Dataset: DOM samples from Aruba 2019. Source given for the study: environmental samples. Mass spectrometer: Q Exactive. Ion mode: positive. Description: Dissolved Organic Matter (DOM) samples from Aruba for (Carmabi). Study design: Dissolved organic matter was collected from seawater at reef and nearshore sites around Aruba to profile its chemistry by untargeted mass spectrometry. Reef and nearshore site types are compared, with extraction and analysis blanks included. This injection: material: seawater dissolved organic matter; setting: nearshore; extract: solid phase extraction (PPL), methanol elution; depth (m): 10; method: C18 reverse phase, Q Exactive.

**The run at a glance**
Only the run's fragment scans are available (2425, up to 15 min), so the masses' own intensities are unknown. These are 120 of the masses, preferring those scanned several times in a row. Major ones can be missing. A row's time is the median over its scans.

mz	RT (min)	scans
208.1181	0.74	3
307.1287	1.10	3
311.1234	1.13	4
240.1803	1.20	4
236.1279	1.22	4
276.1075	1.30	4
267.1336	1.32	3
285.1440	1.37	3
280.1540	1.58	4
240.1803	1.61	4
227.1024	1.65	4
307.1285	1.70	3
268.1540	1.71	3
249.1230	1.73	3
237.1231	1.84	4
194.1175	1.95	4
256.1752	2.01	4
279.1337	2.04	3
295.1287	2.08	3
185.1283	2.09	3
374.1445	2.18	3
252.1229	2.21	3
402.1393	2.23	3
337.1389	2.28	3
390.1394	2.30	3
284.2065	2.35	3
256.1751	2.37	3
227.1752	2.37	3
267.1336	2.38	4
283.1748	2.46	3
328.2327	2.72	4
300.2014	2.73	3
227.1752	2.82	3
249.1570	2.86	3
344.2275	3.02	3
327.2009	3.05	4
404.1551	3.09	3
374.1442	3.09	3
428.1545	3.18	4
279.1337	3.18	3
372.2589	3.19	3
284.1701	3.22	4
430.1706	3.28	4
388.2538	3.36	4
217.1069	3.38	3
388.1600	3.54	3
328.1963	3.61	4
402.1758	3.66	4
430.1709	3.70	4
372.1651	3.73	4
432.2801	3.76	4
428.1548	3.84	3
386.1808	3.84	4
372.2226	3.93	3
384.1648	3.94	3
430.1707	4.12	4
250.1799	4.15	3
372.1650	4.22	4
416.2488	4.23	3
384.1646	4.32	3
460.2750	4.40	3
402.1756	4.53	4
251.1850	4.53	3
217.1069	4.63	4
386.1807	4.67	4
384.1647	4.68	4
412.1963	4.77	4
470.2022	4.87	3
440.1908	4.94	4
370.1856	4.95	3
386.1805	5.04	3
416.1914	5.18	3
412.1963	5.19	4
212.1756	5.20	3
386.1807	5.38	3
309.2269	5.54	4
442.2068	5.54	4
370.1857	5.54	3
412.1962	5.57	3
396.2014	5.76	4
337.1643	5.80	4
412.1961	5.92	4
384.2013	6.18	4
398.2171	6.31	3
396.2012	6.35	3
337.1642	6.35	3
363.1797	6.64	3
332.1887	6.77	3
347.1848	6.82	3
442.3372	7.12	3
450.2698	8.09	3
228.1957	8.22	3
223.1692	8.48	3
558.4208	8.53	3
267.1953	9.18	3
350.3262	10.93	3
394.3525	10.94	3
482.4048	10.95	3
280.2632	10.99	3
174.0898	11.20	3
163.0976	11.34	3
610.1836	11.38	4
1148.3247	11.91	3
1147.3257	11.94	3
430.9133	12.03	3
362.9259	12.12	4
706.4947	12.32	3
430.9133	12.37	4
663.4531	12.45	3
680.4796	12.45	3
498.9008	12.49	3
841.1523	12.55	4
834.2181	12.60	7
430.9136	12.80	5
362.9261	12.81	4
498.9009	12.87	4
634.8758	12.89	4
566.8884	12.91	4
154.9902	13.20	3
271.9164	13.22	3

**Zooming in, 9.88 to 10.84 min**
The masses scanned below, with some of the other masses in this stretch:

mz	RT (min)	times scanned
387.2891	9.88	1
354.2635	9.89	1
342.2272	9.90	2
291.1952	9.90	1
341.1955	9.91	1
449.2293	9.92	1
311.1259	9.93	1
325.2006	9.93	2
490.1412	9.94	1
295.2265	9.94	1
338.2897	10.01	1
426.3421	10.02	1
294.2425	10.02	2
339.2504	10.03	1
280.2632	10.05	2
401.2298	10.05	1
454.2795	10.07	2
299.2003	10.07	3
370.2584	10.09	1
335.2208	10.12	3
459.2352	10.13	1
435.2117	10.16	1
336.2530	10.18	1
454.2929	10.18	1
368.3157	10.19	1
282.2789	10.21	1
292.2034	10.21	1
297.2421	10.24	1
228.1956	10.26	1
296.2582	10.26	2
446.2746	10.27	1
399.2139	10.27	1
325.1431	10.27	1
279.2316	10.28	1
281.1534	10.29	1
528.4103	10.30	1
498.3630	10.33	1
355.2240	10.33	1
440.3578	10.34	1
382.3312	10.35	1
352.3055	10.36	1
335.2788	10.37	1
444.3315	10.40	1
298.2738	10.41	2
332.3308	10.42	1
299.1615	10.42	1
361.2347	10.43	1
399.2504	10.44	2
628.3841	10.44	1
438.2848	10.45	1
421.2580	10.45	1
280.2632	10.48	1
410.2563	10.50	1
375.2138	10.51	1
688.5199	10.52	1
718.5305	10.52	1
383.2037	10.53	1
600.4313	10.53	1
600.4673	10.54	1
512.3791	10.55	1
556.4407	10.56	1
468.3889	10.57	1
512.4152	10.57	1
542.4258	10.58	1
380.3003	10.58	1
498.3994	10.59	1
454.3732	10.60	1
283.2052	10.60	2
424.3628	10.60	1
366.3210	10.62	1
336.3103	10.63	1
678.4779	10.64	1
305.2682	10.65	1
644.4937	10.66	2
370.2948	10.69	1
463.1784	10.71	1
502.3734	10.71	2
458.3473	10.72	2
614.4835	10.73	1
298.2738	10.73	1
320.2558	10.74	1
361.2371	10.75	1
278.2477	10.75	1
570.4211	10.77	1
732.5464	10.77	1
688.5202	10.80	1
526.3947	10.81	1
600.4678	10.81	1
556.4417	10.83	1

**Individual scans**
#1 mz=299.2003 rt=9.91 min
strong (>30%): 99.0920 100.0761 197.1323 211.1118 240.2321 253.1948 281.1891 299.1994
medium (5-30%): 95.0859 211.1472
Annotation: Composition C20H27O2+; not identified further.
Peak assignments:
299.1994 = C20H27O2+ precursor
253.1948 = C19H25+
211.1118 = C15H15O+
197.1323 = C15H17+
95.0859 = C7H11+

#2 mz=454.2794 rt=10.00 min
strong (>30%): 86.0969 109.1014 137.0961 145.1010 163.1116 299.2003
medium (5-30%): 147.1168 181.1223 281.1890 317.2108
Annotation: Composition C24H40NO7+; not identified further.
Peak assignments:
317.2108 = C20H29O3+
181.1223 = C11H17O2+
163.1116 = C11H15O+
147.1168 = C11H15+
145.1010 = C11H13+
137.0961 = C9H13O+
109.1014 = C8H13+

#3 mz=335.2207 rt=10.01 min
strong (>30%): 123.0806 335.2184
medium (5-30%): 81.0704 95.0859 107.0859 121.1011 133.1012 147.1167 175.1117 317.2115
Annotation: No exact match. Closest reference: 6-Oxocativic acid, CC1=CC(=O)C2C(C)(C)CCCC2(C)C1CCC(C)CC(=O)O ([M+H]+ 321.2424), shifted by +13.9793 (+O -H2). Likely C20H30O4, observed as [M+H]+. The link is tentative.
Peak assignments:
335.2184 = C20H31O4+ precursor
317.2115 = C20H29O3+
175.1117 = C12H15O+
147.1167 = C11H15+
133.1012 = C10H13+
123.0806 = C8H11O+
121.1011 = C9H13+
107.0859 = C8H11+
95.0859 = C7H11+
81.0704 = C6H9+

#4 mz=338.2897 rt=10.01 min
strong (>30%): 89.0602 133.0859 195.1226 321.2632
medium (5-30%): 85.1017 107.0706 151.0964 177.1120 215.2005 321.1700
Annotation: Likely formula C17H36O5 ([M+NH4]+, ion C17H40NO5+). Likely class: Organooxygen compounds.
Peak assignments:
321.2632 = C17H37O5+
195.1226 = C8H19O5+
151.0964 = C6H15O4+
107.0706 = C4H11O3+
85.1017 = C6H13+
Structure candidates for C17H36O5 [M+NH4]+, most likely first:
0.34 2-[2-[2-(2-nonoxyethoxy)ethoxy]ethoxy]ethanol, CCCCCCCCCOCCOCCOCCOCCO
0.06 2-[2-[2-[2-(7-methyloctoxy)ethoxy]ethoxy]ethoxy]ethanol, CC(C)CCCCCCOCCOCCOCCOCCO
0.60 other

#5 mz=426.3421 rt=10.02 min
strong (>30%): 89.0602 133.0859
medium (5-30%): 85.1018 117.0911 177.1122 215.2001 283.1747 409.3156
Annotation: Likely formula C21H44O7 ([M+NH4]+, ion C21H48NO7+). Likely class: Organooxygen compounds.
Peak assignments:
409.3156 = C21H45O7+
283.1747 = C12H27O7+
215.2001 = C13H27O2+
177.1122 = C8H17O4+
133.0859 = C6H13O3+
117.0911 = C6H13O2+
89.0602 = C4H9O2+
85.1018 = C6H13+
Structure candidates for C21H44O7 [M+NH4]+, most likely first:
0.49 CCCCCCCCCOCCOCCOCCOCCOCCOCCO
0.51 other

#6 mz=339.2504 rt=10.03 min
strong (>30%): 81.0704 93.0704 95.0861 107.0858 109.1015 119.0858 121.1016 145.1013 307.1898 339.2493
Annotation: By mass alone: 121.1016 C9H13+, 119.0858 C9H11+, 109.1015 C8H13+, 107.0858 C8H11+, 95.0861 C7H11+, 93.0704 C7H9+, 81.0704 C6H9+. No confident formula. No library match.

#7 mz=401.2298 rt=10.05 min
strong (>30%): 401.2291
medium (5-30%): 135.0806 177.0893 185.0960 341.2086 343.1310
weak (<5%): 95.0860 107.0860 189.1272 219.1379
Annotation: Likely formula C22H34O5 ([M+Na]+, ion C22H34NaO5+).
Peak assignments:
401.2291 = C22H34NaO5+ precursor
341.2086 = C20H30NaO3+
219.1379 = C14H19O2+
189.1272 = C13H17O+
185.0960 = C13H13O+
177.0893 = C9H14NaO2+
135.0806 = C9H11O+
107.0860 = C8H11+
95.0860 = C7H11+

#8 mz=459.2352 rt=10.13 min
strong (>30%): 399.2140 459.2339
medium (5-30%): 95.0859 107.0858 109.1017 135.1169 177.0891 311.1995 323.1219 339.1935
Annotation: Likely formula C24H36O7 ([M+Na]+, ion C24H36NaO7+).
Peak assignments:
459.2339 = C24H36NaO7+ precursor
399.2140 = C22H32NaO5+
339.1935 = C20H28NaO3+
311.1995 = C19H28NaO2+
177.0891 = C9H14NaO2+
135.1169 = C10H15+
109.1017 = C8H13+
107.0858 = C8H11+
95.0859 = C7H11+

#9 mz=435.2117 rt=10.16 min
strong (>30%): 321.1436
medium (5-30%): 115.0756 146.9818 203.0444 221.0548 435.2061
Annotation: Likely formula C18H37O8P ([M+Na]+, ion C18H37NaO8P+). Likely class: Organic phosphoric acids and derivatives.
Peak assignments:
321.1436 = C12H27NaO6P+
221.0548 = C6H15NaO5P+
203.0444 = C6H13NaO4P+
146.9818 = C2H5NaO4P+
115.0756 = C6H11O2+
Structure candidates for C18H37O8P [M+Na]+, most likely first:
0.11 bis(2-butoxyethyl) 2-(4-oxobutoxy)ethyl phosphate, CCCCOCCOP(=O)(OCCOCCCC)OCCOCCCC=O
0.08 CCCCOCCOP(=O)(OCCOCCCC)OCCOC(=O)CCC (in silico)
0.03 CCCCOCCOP(=O)(OCCOCCCC)OCCOC(=O)C(C)C (in silico)
0.78 other

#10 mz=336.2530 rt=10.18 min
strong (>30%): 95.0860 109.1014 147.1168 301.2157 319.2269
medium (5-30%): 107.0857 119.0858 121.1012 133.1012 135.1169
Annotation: Composition C20H34NO3+; not identified further.
Peak assignments:
319.2269 = C20H31O3+
301.2157 = C20H29O2+
147.1168 = C11H15+
135.1169 = C10H15+
133.1012 = C10H13+
121.1012 = C9H13+
119.0858 = C9H11+
109.1014 = C8H13+
107.0857 = C8H11+
95.0860 = C7H11+

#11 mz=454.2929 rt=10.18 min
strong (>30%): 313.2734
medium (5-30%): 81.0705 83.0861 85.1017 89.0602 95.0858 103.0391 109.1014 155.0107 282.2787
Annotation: lysophosphatidylethanolamine; LPE 16:0; C21H44NO7P; [M+H]+. Branching and the place of the chain on the backbone are not determined.
Peak assignments:
313.2734 = C19H37O3+
282.2787 = C18H36NO+
155.0107 = C3H8O5P+
109.1014 = C8H13+
103.0391 = C4H7O3+
95.0858 = C7H11+
89.0602 = C4H9O2+
85.1017 = C6H13+
83.0861 = C6H11+
81.0705 = C6H9+

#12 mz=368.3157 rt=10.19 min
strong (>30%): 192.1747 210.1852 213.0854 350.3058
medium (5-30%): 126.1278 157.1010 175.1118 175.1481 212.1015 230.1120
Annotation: Likely formula C22H41NO3 ([M+H]+, ion C22H42NO3+).
Peak assignments:
350.3058 = C22H40NO2+
210.1852 = C13H24NO+
192.1747 = C13H22N+
175.1481 = C13H19+
175.1118 = C12H15O+
157.1010 = C12H13+
126.1278 = C8H16N+

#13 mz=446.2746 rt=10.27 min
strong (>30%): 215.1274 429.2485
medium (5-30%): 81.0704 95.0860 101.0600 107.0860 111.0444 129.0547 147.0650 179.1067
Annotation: Composition C22H40NO8+; not identified further.
Peak assignments:
429.2485 = C22H37O8+
215.1274 = C11H19O4+
179.1067 = C11H15O2+
147.0650 = C6H11O4+
129.0547 = C6H9O3+
111.0444 = C6H7O2+
107.0860 = C8H11+
101.0600 = C5H9O2+
95.0860 = C7H11+
81.0704 = C6H9+

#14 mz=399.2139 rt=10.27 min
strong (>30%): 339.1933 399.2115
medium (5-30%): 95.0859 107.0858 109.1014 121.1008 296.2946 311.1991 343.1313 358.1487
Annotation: Neutral losses: C2H4O2 to 339.1933. By mass alone: 121.1008 C9H13+, 109.1014 C8H13+, 107.0858 C8H11+, 95.0859 C7H11+. No confident formula. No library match.

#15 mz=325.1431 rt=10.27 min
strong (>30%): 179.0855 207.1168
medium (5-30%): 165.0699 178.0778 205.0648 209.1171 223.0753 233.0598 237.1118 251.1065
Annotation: Composition C20H21O4+; not identified further.
Peak assignments:
251.1065 = C17H15O2+
237.1118 = C13H17O4+
223.0753 = C15H11O2+
209.1171 = C12H17O3+
207.1168 = C16H15+
205.0648 = C15H9O+
179.0855 = C14H11+
165.0699 = C13H9+

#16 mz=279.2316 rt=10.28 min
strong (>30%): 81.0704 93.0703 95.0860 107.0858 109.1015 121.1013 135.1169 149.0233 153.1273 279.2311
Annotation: Composition C18H31O2+; not identified further. Likely class: Fatty Acyls.
Peak assignments:
279.2311 = C18H31O2+ precursor
153.1273 = C10H17O+
135.1169 = C10H15+
121.1013 = C9H13+
109.1015 = C8H13+
107.0858 = C8H11+
95.0860 = C7H11+
93.0703 = C7H9+
81.0704 = C6H9+

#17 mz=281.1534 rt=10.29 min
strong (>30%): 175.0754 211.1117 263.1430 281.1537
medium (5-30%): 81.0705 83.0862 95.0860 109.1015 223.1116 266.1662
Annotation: Composition C19H21O2+; not identified further.
Peak assignments:
281.1537 = C19H21O2+ precursor
263.1430 = C19H19O+
223.1116 = C16H15O+
211.1117 = C15H15O+
175.0754 = C11H11O2+
109.1015 = C8H13+
95.0860 = C7H11+
83.0862 = C6H11+
81.0705 = C6H9+

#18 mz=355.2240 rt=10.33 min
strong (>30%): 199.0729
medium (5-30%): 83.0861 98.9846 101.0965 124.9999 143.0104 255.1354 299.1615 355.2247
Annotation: Likely formula C16H35O6P ([M+H]+, ion C16H36O6P+). Likely class: Organic phosphoric acids and derivatives.
Peak assignments:
355.2247 = C16H36O6P+ precursor
299.1615 = C12H28O6P+
255.1354 = C10H24O5P+
199.0729 = C6H16O5P+
143.0104 = C2H8O5P+
124.9999 = C2H6O4P+
101.0965 = C6H13O+
98.9846 = H4O4P+
83.0861 = C6H11+
Structure candidates for C16H35O6P [M+H]+, most likely first:
0.22 CCCCOCCOP(=O)(OCCCC)OCCOCCCC (in silico)
0.78 other

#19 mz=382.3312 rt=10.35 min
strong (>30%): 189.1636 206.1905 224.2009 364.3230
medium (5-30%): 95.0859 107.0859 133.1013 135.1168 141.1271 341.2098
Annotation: Likely formula C23H43NO3 ([M+H]+, ion C23H44NO3+).
Peak assignments:
224.2009 = C14H26NO+
206.1905 = C14H24N+
189.1636 = C14H21+
141.1271 = C9H17O+
135.1168 = C10H15+
133.1013 = C10H13+
107.0859 = C8H11+
95.0859 = C7H11+

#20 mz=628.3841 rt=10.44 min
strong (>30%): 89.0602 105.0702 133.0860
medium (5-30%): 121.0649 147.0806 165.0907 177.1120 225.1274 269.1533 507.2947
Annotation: Tentative composition C36H54NO8+.
Peak assignments:
507.2947 = C28H43O8+
269.1533 = C18H21O2+
225.1274 = C16H17O+
165.0907 = C10H13O2+
147.0806 = C10H11O+
121.0649 = C8H9O+
105.0702 = C8H9+

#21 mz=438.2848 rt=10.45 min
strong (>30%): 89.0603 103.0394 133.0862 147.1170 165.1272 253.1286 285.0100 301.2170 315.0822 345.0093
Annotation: Tentative composition C24H40NO6+.
Peak assignments:
301.2170 = C20H29O2+
165.1272 = C11H17O+
147.1170 = C11H15+
103.0394 = C4H7O3+
Structure candidates for C24H36O6 [M+NH4]+, most likely first:
0.09 CCCC(=O)OC1CC2C(C)(C)CCCC2(C)C2CCC3C(=O)OC4OC(O)C12C43
0.03 CC(=O)OCC12CCCC(C)(C)C1CCC1(C)C3COC(=O)C3C(OC(C)=O)CC12
0.88 other

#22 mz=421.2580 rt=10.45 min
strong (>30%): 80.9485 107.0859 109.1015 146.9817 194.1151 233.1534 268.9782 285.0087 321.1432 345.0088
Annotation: Tentative composition C24H37O6+.
Peak assignments:
233.1534 = C15H21O2+
109.1015 = C8H13+
107.0859 = C8H11+
Structure candidates for C24H36O6 [M+H]+, most likely first:
0.10 CCCC(=O)OC1CC2C(C)(C)CCCC2(C)C2CCC3C(=O)OC4OC(O)C12C43
0.90 other

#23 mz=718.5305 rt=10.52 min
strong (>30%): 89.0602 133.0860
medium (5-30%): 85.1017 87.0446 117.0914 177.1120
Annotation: Likely formula C35H72O13 ([M+NH4]+, ion C35H76NO13+). Likely class: Organooxygen compounds.
Peak assignments:
177.1120 = C8H17O4+
133.0860 = C6H13O3+
117.0914 = C6H13O2+
89.0602 = C4H9O2+
87.0446 = C4H7O2+
85.1017 = C6H13+
Structure candidates for C35H72O13 [M+NH4]+, most likely first:
0.48 CCCCCCCCCCCOCCOCCOCCOCCOCCOCCOCCOCCOCCOCCOCCOCCO
0.52 other

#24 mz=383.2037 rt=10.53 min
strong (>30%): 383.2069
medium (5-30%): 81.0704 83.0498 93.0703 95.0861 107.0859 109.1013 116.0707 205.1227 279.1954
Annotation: By mass alone: 116.0707 C5H10NO2+, 109.1013 C8H13+, 107.0859 C8H11+, 95.0861 C7H11+, 93.0703 C7H9+, 81.0704 C6H9+. No confident formula. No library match.

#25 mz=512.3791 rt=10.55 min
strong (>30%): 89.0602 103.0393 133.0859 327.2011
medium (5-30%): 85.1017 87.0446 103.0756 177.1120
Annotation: Likely formula C25H50O9 ([M+NH4]+, ion C25H54NO9+).
Peak assignments:
327.2011 = C14H31O8+
177.1120 = C8H17O4+
133.0859 = C6H13O3+
103.0756 = C5H11O2+
103.0393 = C4H7O3+
89.0602 = C4H9O2+
87.0446 = C4H7O2+
85.1017 = C6H13+
Structure candidates for C25H50O9 [M+NH4]+, most likely first:
0.43 CCCCCCCCCCCOCCOCCOCCOCCOCCOCCOCC(=O)O
0.57 other

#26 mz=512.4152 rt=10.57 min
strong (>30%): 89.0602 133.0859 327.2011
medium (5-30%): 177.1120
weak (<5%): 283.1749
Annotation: Likely formula C26H54O8 ([M+NH4]+, ion C26H58NO8+). Likely class: Organooxygen compounds.
Peak assignments:
327.2011 = C14H31O8+
283.1749 = C12H27O7+
177.1120 = C8H17O4+
133.0859 = C6H13O3+
89.0602 = C4H9O2+

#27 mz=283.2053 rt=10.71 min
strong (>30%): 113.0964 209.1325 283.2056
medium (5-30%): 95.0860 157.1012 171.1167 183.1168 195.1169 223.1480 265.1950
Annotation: Composition C20H27O+; not identified further.
Peak assignments:
283.2056 = C20H27O+ precursor
265.1950 = C20H25+
223.1480 = C17H19+
209.1325 = C16H17+
195.1169 = C15H15+
183.1168 = C14H15+
171.1167 = C13H15+
157.1012 = C12H13+
113.0964 = C7H13O+
95.0860 = C7H11+

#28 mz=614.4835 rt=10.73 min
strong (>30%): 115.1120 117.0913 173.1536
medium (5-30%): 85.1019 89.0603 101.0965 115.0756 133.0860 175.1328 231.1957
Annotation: Likely formula C31H64O10 ([M+NH4]+, ion C31H68NO10+). Likely class: Organooxygen compounds.
Peak assignments:
231.1957 = C13H27O3+
175.1328 = C9H19O3+
173.1536 = C10H21O2+
133.0860 = C6H13O3+
117.0913 = C6H13O2+
115.1120 = C7H15O+
115.0756 = C6H11O2+
101.0965 = C6H13O+
89.0603 = C4H9O2+
85.1019 = C6H13+
Structure candidates for C31H64O10 [M+NH4]+, most likely first:
0.43 CCCCOCC(C)OCC(C)OCC(C)OCC(C)OCC(C)OCC(C)OCC(C)OCC(C)OCC(C)O
0.14 CCCCOC(C)COC(C)COC(C)COC(C)COC(C)COC(C)COC(C)COC(C)COC(C)CO
0.43 other

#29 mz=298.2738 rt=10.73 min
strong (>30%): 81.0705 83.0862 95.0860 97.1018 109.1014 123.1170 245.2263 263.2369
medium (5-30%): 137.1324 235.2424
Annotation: Composition C18H36NO2+; not identified further. Likely class: Fatty Acyls.
Peak assignments:
263.2369 = C18H31O+
245.2263 = C18H29+
235.2424 = C17H31+
137.1324 = C10H17+
123.1170 = C9H15+
109.1014 = C8H13+
97.1018 = C7H13+
95.0860 = C7H11+
83.0862 = C6H11+
81.0705 = C6H9+

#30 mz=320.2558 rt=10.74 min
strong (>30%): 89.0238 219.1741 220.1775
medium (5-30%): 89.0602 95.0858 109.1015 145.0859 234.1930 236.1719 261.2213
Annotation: Composition C18H35NNaO2+; not identified further. Likely class: Fatty Acyls. Another ion of the same compound would help confirm this.
Peak assignments:
261.2213 = C18H29O+
219.1741 = C15H23O+
109.1015 = C8H13+
95.0858 = C7H11+

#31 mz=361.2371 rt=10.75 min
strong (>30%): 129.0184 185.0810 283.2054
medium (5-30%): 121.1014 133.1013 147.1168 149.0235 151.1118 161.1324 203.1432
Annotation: Composition C22H33O4+; not identified further.
Peak assignments:
283.2054 = C20H27O+
203.1432 = C14H19O+
185.0810 = C9H13O4+
161.1324 = C12H17+
151.1118 = C10H15O+
149.0235 = C8H5O3+
147.1168 = C11H15+
133.1013 = C10H13+
129.0184 = C5H5O4+
121.1014 = C9H13+

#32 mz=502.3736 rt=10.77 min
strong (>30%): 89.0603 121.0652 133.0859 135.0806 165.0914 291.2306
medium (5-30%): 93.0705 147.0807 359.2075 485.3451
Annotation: Composition C27H52NO7+; not identified further. Likely class: Benzene and substituted derivatives.
Peak assignments:
359.2075 = C18H31O7+
165.0914 = C10H13O2+
147.0807 = C10H11O+
135.0806 = C9H11O+
121.0652 = C8H9O+
93.0705 = C7H9+

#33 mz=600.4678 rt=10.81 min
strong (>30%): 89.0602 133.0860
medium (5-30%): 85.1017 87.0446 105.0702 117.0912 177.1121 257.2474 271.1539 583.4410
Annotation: Likely formula C30H62O10 ([M+NH4]+, ion C30H66NO10+). Likely class: Organooxygen compounds.
Peak assignments:
583.4410 = C30H63O10+
271.1539 = C14H23O5+
257.2474 = C16H33O2+
177.1121 = C8H17O4+
133.0860 = C6H13O3+
117.0912 = C6H13O2+
105.0702 = C8H9+
89.0602 = C4H9O2+
87.0446 = C4H7O2+
85.1017 = C6H13+
Structure candidates for C30H62O10 [M+NH4]+, most likely first:
0.51 CCCCCCCCCCOCC(C)OCC(C)OCCOCCOCCOCCOCCOCCOCCO
0.03 Polidocanol, CCCCCCCCCCCCOCCOCCOCCOCCOCCOCCOCCOCCOCCO
0.46 other

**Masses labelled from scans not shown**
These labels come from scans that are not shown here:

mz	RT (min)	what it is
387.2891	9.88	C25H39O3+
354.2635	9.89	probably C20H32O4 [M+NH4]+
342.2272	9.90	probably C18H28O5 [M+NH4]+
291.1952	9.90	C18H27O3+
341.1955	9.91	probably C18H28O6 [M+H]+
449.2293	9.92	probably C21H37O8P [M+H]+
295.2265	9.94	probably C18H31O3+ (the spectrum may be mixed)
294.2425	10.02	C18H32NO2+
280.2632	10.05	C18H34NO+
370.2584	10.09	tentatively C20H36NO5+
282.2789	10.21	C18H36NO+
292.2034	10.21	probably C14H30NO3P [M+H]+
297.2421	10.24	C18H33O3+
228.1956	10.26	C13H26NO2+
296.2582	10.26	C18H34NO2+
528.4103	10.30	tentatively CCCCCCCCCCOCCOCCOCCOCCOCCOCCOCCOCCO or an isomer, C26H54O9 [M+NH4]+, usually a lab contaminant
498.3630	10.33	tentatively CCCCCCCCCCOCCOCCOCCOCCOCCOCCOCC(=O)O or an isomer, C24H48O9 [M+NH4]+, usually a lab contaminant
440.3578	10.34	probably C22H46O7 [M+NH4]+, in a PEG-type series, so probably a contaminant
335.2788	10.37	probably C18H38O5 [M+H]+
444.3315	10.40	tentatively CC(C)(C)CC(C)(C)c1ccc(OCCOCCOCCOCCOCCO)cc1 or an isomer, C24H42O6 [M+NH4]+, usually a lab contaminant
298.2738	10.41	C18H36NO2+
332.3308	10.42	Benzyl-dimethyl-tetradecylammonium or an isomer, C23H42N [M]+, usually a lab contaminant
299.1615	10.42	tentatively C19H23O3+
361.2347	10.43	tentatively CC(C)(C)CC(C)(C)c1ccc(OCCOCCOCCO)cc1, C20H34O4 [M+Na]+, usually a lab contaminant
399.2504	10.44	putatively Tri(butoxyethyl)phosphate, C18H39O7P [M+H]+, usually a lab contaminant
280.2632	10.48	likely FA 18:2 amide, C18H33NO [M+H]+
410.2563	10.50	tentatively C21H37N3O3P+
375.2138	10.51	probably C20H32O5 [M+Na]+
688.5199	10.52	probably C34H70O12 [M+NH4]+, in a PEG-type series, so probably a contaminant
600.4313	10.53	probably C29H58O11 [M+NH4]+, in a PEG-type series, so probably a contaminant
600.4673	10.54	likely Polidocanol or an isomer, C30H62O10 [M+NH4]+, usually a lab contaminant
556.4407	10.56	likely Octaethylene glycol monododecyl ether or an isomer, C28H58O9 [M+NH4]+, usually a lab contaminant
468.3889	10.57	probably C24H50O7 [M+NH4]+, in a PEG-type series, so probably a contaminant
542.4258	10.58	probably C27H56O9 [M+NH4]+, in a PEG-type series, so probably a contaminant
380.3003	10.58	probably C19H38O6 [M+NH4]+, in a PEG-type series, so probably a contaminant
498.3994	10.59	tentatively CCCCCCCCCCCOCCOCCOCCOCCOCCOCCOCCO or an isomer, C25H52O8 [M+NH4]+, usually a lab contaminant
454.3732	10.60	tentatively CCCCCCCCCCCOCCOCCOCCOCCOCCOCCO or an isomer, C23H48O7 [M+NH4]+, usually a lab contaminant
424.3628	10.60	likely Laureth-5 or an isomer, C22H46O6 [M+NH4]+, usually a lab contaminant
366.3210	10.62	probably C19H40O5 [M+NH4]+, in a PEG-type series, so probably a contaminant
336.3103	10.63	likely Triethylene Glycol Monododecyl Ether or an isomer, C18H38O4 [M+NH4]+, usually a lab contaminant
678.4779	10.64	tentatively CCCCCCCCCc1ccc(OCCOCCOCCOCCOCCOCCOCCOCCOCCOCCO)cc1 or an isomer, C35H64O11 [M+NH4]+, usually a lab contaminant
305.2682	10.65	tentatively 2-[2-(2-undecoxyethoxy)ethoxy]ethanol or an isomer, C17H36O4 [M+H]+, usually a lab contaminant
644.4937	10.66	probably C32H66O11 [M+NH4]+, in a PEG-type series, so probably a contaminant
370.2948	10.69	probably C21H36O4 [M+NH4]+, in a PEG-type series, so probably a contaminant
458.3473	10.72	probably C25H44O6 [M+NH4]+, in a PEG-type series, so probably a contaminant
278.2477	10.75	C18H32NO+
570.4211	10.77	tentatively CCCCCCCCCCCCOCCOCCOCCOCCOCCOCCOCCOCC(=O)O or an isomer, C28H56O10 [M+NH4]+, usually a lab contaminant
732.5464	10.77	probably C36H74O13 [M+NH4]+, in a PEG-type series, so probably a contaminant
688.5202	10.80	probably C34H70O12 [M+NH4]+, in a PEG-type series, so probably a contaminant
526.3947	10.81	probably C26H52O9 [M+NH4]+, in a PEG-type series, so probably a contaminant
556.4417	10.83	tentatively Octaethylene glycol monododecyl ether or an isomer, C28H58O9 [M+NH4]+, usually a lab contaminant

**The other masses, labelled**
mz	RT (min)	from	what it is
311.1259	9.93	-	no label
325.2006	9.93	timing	probably [M+H]+ of the molecule that gives 342.2272 (C18H28O5)
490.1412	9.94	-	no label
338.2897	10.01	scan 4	probably C17H36O5 [M+NH4]+
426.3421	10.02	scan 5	probably C21H44O7 [M+NH4]+
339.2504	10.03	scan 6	no label
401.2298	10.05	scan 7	probably C22H34O5 [M+Na]+
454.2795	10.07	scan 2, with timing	probably [M+NH4]+ of the molecule that gives 459.2352 (C24H36O7)
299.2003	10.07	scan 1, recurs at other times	C20H27O2+ (perhaps background, or a peak's tail)
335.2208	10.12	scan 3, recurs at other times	probably C20H30O4 [M+H]+ (perhaps background, or a peak's tail)
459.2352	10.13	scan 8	probably C24H36O7 [M+Na]+
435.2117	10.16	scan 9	probably C18H37O8P [M+Na]+
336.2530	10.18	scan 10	C20H34NO3+
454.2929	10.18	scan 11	LPE 16:0, C21H44NO7P [M+H]+
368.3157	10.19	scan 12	probably C22H41NO3 [M+H]+
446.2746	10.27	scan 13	C22H40NO8+
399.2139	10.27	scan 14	no label
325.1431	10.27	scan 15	C20H21O4+
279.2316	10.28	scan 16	C18H31O2+
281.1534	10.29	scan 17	C19H21O2+
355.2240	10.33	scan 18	probably C16H35O6P [M+H]+
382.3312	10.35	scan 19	probably C23H43NO3 [M+H]+
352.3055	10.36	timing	probably [M+NH4]+ of the molecule that gives 335.2788 (C18H38O5)
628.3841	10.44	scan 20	tentatively C36H54NO8+
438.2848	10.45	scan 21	tentatively C24H40NO6+
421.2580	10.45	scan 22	tentatively C24H37O6+
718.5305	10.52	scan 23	probably C35H72O13 [M+NH4]+, in a PEG-type series, so probably a contaminant
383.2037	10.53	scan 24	no label
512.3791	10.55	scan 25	probably C25H50O9 [M+NH4]+, in a PEG-type series, so probably a contaminant
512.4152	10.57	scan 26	probably C26H54O8 [M+NH4]+, in a PEG-type series, so probably a contaminant
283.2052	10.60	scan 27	C20H27O+
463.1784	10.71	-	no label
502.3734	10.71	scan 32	C27H52NO7+, in a PEG-type series, so probably a contaminant
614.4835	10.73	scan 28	probably C31H64O10 [M+NH4]+, in a PEG-type series, so probably a contaminant
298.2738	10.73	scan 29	C18H36NO2+
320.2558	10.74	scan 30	probably C18H35NNaO2+
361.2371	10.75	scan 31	C22H33O4+
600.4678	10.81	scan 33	probably C30H62O10 [M+NH4]+, in a PEG-type series, so probably a contaminant

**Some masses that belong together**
- At 9.90 min, 2 masses probably come from one molecule, C18H28O5: 342.2272 [M+NH4]+ and 325.2006 [M+H]+.
- At 10.13 min, 2 masses probably come from one molecule, C24H36O7: 459.2352 [M+Na]+ and 454.2795 [M+NH4]+.
- At 10.37 min, 2 masses probably come from one molecule, C18H38O5: 335.2788 [M+H]+ and 352.3055 [M+NH4]+.